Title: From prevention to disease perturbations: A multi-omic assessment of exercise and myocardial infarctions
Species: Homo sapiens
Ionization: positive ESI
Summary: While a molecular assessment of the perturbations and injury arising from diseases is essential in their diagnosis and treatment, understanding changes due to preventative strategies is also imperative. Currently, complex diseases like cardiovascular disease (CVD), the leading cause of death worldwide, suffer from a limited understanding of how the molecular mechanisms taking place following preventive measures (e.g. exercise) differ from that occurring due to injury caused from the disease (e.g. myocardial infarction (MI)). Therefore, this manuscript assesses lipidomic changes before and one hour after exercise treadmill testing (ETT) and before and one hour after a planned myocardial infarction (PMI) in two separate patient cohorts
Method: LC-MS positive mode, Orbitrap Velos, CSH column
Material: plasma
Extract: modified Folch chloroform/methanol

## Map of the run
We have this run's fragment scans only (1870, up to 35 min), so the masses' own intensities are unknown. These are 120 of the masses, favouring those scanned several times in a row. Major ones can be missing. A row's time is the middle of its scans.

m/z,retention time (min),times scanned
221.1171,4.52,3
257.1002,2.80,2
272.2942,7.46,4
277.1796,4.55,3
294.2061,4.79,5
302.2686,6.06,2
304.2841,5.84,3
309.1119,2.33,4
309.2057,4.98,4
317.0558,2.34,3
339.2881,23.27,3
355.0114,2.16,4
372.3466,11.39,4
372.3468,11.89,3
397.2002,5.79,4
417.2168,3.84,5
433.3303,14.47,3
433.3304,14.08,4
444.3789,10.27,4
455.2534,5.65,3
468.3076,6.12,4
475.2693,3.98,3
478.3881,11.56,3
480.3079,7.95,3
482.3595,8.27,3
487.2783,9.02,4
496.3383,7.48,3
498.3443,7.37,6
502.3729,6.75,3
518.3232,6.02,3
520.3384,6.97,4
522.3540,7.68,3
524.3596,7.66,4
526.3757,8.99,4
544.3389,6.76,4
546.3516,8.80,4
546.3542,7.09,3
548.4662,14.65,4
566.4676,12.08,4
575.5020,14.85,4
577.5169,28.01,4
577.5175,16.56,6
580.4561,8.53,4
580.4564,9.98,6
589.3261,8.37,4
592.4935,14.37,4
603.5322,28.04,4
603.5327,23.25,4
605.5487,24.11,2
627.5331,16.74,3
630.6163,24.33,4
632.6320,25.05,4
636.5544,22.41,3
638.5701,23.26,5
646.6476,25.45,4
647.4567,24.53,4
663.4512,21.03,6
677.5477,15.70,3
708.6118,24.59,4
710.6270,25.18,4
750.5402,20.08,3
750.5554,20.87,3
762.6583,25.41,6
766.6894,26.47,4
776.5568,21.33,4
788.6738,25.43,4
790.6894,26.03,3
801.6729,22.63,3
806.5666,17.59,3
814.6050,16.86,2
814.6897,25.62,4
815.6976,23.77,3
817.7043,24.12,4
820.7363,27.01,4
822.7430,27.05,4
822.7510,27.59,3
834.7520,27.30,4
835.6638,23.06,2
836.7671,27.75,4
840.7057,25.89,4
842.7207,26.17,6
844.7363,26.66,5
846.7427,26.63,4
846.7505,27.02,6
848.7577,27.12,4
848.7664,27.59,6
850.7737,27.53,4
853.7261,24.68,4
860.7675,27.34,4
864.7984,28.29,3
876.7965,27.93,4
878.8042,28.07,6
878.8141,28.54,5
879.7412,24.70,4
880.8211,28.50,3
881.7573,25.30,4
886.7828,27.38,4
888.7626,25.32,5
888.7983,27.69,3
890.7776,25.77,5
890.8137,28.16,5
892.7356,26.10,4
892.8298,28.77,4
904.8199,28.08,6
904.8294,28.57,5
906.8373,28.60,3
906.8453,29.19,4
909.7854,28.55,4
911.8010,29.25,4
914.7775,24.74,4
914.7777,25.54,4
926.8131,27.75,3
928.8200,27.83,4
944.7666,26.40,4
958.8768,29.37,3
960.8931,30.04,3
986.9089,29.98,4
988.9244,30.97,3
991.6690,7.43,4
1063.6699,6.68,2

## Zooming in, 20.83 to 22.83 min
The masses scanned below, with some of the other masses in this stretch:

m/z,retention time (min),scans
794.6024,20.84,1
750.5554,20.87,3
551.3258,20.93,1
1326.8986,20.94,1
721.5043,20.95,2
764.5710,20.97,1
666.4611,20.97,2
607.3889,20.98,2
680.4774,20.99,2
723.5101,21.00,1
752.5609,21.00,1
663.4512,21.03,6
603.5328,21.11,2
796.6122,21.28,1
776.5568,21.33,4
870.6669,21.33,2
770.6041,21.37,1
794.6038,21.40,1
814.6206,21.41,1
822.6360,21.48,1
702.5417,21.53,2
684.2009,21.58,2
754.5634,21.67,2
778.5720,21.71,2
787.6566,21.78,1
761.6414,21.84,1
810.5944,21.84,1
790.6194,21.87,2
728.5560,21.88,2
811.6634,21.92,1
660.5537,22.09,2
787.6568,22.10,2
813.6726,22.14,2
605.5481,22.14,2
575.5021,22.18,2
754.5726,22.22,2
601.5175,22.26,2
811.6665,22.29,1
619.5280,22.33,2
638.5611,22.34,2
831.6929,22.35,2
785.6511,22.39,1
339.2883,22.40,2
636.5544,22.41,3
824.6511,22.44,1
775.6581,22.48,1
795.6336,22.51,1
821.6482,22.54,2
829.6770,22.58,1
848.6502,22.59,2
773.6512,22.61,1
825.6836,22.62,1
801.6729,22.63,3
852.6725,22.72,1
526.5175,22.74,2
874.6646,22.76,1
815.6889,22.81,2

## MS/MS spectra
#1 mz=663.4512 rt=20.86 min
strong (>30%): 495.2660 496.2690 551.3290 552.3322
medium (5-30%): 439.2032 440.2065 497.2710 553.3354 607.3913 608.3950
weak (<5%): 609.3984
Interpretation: [M+H]+ of C42H63O4P, probably Tris(2,4-di-tert-butylphenyl)phosphate, CC(C)(C)c1ccc(OP(=O)(Oc2ccc(C(C)(C)C)cc2C(C)(C)C)Oc2ccc(C(C)(C)C)cc2C(C)(C)C)c(C(C)(C)C)c1.

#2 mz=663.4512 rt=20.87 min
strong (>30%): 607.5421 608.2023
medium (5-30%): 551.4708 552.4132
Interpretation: Ion formula C42H64O4P+; adduct and structure open. This scan alone may not settle the call. Some main peaks are unassigned, so the spectrum may be mixed.

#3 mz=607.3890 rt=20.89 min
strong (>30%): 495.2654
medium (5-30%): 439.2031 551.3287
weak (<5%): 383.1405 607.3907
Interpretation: Ion C38H56O4P+, likely [M+H]+ of C38H55O4P; structure open.
Peak assignments: 439.2031: C26H32O4P+; 495.2654: C30H40O4P+; 551.3287: C34H48O4P+ (C4H8 lost); 607.3907: C38H56O4P+ (precursor)
Candidates for C38H55O4P [M+H]+, with the chance of each: CC(C)(C)c1ccc(OP(=O)(Oc2ccc(C(C)(C)C)cc2C(C)(C)C)Oc2ccc(C(C)(C)C)cc2C(C)(C)C)cc1 (in silico) 0.16; (2-tert-butylphenyl) bis(2,4-ditert-butylphenyl) phosphate, CC(C)(C)c1ccc(OP(=O)(Oc2ccccc2C(C)(C)C)Oc2ccc(C(C)(C)C)cc2C(C)(C)C)c(C(C)(C)C)c1 0.04; other 0.80

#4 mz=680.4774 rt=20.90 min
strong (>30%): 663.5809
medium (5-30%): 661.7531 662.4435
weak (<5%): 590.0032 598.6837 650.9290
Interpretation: Tentative composition C42H67NO4P+. Another ion of the same compound would help confirm this. Some main peaks are unassigned, so the spectrum may be mixed.

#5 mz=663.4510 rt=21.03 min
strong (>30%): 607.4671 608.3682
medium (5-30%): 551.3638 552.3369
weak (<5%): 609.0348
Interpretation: Ion formula C42H64O4P+; adduct and structure open. This scan alone may not settle the call. Some main peaks are unassigned, so the spectrum may be mixed.

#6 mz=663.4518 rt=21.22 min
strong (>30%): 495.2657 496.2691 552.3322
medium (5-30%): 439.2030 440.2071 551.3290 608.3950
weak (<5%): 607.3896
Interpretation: [M+H]+ of C42H63O4P, probably Tris(2,4-di-tert-butylphenyl)phosphate, CC(C)(C)c1ccc(OP(=O)(Oc2ccc(C(C)(C)C)cc2C(C)(C)C)Oc2ccc(C(C)(C)C)cc2C(C)(C)C)c(C(C)(C)C)c1.

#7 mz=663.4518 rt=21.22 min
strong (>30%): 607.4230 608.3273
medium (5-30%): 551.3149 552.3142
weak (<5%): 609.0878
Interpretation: Ion formula C42H64O4P+; adduct and structure open. This scan alone may not settle the call. Some main peaks are unassigned, so the spectrum may be mixed.

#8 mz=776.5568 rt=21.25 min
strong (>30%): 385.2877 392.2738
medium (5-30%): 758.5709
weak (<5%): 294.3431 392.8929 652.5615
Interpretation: Tentative composition C45H79NO7P+. This scan alone may not settle the call.

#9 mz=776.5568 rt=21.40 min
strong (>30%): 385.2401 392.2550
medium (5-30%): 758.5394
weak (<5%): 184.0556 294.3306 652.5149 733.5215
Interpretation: Probably PE 40:5, C45H80NO8P, as [M+H-H2O]+. This scan alone may not settle the call.
Peak assignments: 385.2401: C27H31NO+•; 392.2550: C19H39NO5P+

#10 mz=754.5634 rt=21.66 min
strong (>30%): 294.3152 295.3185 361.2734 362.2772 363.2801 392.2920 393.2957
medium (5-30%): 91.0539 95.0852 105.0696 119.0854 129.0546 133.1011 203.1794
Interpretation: Small ions: 133.1011 C10H13+, 129.0546 C6H9O3+, 119.0854 C9H11+, 105.0696 C8H9+, 95.0852 C7H11+, 91.0539 C7H7+.

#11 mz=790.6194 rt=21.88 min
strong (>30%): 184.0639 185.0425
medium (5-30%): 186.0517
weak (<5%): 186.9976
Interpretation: A weak lead: PC 36:1, C44H86NO8P, [M+H]+. The selected precursor is its M+2 isotope peak.

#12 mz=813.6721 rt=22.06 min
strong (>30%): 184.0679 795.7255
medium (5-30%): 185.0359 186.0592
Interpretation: Tentative composition C47H92N2O6P+. The selected precursor is its M+2 isotope peak.

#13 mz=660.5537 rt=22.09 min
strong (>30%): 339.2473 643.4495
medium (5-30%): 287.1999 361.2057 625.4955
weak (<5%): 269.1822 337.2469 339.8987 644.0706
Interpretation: Ion formula C41H74NO5+; adduct and structure open. This scan alone may not settle the call. Some main peaks are unassigned, so the spectrum may be mixed.

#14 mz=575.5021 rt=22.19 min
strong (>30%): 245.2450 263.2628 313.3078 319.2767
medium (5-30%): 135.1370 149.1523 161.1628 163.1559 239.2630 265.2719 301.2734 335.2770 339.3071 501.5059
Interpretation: Ion formula C37H67O4+; adduct and structure open. This scan alone may not settle the call. Some main peaks are unassigned, so the spectrum may be mixed.

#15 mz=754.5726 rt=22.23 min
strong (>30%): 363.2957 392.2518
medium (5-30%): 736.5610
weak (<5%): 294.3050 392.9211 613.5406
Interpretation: Tentative composition C43H81NO7P+.

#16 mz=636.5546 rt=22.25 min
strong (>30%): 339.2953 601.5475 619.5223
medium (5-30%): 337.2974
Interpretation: Tentative composition C39H74NO5+.

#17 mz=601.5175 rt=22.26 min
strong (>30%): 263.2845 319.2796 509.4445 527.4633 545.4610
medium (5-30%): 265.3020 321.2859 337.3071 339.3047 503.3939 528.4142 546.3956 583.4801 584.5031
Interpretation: Tentative composition C39H69O4+. This scan alone may not settle the call.

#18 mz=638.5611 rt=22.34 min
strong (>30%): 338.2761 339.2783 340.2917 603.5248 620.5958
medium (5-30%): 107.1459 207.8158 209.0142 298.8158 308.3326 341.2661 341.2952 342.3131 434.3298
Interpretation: Tentative composition C39H74NO5+. The selected precursor is its M+2 isotope peak.

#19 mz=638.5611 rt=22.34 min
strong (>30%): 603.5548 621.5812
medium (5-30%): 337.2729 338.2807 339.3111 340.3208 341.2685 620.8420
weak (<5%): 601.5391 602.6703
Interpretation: Reads as inorganic or metal-containing ion.

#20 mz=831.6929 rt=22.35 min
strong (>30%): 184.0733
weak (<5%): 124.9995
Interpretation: Ion C47H96N2O7P+, likely [M+H]+ of C47H95N2O7P; structure open.
Peak assignments: 184.0733: C5H15NO4P+

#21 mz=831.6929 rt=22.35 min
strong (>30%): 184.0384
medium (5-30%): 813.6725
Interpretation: Ion C47H96N2O7P+, likely [M+H]+ of C47H95N2O7P; structure open. This scan alone may not settle the call.
Peak assignments: 184.0384: C11H6NO2+

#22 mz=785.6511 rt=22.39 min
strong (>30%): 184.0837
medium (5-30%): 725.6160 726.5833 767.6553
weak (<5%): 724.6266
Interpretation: Probably SM 40:2;O2, C45H89N2O6P, as [M+H]+.
Peak assignments: 184.0837: C8H12N2O3+•

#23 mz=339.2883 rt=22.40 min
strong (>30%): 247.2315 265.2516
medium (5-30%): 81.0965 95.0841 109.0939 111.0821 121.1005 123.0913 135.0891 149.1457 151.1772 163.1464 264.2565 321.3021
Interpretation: Tentative composition C21H39O3+. Some main peaks are unassigned, so the spectrum may be mixed.

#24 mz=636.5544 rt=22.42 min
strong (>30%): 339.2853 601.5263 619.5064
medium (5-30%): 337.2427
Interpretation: Tentative composition C39H74NO5+. Some main peaks are unassigned, so the spectrum may be mixed.

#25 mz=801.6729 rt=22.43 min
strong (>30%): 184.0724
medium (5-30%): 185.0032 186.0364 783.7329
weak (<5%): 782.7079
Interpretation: Probably SM 41:2;O2, C46H91N2O6P, as [M+H]+. The selected precursor is its M+2 isotope peak.

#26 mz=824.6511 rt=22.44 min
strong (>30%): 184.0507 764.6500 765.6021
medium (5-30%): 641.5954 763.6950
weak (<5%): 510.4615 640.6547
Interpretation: Ion formula C48H91NO7P+; adduct and structure open. This scan alone may not settle the call.

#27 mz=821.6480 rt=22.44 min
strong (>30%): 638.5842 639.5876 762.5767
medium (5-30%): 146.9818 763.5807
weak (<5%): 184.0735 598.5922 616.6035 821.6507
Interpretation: Ion C46H91N2NaO6P+, likely [M+Na]+ of C46H91N2O6P; structure open.
Peak assignments: 146.9818: C2H5NaO4P+; 762.5767: C43H82NNaO6P+ (C3H9N lost); 821.6507: C46H91N2NaO6P+ (precursor)

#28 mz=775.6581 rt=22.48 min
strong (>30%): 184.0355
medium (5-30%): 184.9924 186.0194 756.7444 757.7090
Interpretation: Tentative composition C44H90N2O6P+. The selected precursor is its M+2 isotope peak.

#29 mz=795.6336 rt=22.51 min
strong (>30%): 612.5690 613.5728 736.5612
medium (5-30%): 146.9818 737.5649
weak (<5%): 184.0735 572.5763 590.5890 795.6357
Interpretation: Ion C44H89N2NaO6P+, likely [M+Na]+ of C44H89N2O6P; structure open. Class: Sphingolipids.
Peak assignments: 146.9818: C2H5NaO4P+; 736.5612: C41H80NNaO6P+ (C3H9N lost); 795.6357: C44H89N2NaO6P+ (precursor)

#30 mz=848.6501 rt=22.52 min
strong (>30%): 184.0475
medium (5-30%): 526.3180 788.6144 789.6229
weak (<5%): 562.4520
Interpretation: Tentative composition C50H91NO7P+. This scan alone may not settle the call. Some main peaks are unassigned, so the spectrum may be mixed.

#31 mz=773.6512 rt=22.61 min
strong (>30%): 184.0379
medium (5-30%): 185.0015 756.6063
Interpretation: Ion formula C44H90N2O6P+; adduct and structure open. This scan alone may not settle the call.

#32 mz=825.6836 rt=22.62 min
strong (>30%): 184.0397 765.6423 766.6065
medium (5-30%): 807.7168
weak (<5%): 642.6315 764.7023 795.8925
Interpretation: Probably SM 43:3;O2, C48H93N2O6P, as [M+H]+. This scan alone may not settle the call.
Peak assignments: 184.0397: C11H6NO2+; 765.6423: C46H88NO5P+•

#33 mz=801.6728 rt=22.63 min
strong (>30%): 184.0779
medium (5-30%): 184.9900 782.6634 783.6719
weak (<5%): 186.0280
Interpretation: Tentative composition C46H92N2O6P+. The selected precursor is its M+2 isotope peak.

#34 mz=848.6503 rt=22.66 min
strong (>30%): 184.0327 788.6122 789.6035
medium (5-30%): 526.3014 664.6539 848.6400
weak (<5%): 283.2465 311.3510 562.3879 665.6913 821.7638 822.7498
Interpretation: Tentative composition C50H91NO7P+. This scan alone may not settle the call.

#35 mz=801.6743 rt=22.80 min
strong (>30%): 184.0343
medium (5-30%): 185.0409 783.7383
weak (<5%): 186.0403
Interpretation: Tentative composition C46H92N2O6P+. The selected precursor is its M+2 isotope peak.

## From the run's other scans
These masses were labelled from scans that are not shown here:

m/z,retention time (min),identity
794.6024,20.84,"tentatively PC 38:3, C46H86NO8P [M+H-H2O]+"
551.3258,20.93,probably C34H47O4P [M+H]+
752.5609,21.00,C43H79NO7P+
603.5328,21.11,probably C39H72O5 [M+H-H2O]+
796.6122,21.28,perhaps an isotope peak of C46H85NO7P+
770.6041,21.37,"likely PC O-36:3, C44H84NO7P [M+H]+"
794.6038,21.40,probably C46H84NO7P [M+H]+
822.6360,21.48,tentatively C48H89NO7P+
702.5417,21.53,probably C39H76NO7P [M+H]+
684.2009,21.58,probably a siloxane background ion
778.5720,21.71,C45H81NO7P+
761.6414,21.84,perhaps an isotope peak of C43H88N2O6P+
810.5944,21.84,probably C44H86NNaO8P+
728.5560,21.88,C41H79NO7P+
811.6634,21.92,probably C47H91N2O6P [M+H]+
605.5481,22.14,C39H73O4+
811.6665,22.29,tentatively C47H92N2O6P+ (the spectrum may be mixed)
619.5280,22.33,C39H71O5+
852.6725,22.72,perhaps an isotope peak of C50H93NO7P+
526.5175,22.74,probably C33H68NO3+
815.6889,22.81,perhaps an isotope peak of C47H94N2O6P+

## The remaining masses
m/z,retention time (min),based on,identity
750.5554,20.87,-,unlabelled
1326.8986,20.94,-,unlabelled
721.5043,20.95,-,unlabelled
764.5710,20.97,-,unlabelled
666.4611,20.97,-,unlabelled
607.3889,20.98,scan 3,probably C38H55O4P [M+H]+
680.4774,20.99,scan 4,tentatively C42H67NO4P+ (the spectrum may be mixed)
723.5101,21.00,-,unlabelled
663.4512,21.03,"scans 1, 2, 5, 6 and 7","likely Tris(2,4-di-tert-butylphenyl)phosphate, C42H63O4P [M+H]+, usually a lab contaminant"
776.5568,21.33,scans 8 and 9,"likely PE 40:5, C45H80NO8P [M+H-H2O]+"
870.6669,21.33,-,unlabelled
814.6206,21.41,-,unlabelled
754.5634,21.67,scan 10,unlabelled
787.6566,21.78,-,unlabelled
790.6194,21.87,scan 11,perhaps an isotope peak of C44H87NO8P+
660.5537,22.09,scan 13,probably C41H74NO5+ (the spectrum may be mixed)
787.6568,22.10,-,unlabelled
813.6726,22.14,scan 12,perhaps an isotope peak of C47H92N2O6P+
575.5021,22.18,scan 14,probably C37H67O4+ (the spectrum may be mixed)
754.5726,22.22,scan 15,tentatively C43H81NO7P+
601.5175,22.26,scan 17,tentatively C39H69O4+
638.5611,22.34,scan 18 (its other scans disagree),perhaps an isotope peak of C39H74NO5+
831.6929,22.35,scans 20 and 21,probably C47H95N2O7P [M+H]+
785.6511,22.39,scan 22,"likely SM 40:2;O2, C45H89N2O6P [M+H]+"
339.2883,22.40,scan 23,tentatively C21H39O3+ (the spectrum may be mixed)
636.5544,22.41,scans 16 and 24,tentatively C39H74NO5+
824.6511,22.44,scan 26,probably C48H91NO7P+
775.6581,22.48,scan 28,perhaps an isotope peak of C44H90N2O6P+
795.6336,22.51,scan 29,probably C44H89N2O6P [M+Na]+
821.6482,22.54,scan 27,probably C46H91N2O6P [M+Na]+
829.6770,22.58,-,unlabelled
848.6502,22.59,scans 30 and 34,tentatively C50H91NO7P+ (the spectrum may be mixed)
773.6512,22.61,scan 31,probably C44H90N2O6P+
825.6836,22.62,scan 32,"likely SM 43:3;O2, C48H93N2O6P [M+H]+"
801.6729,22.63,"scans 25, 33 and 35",perhaps an isotope peak of C46H92N2O6P+
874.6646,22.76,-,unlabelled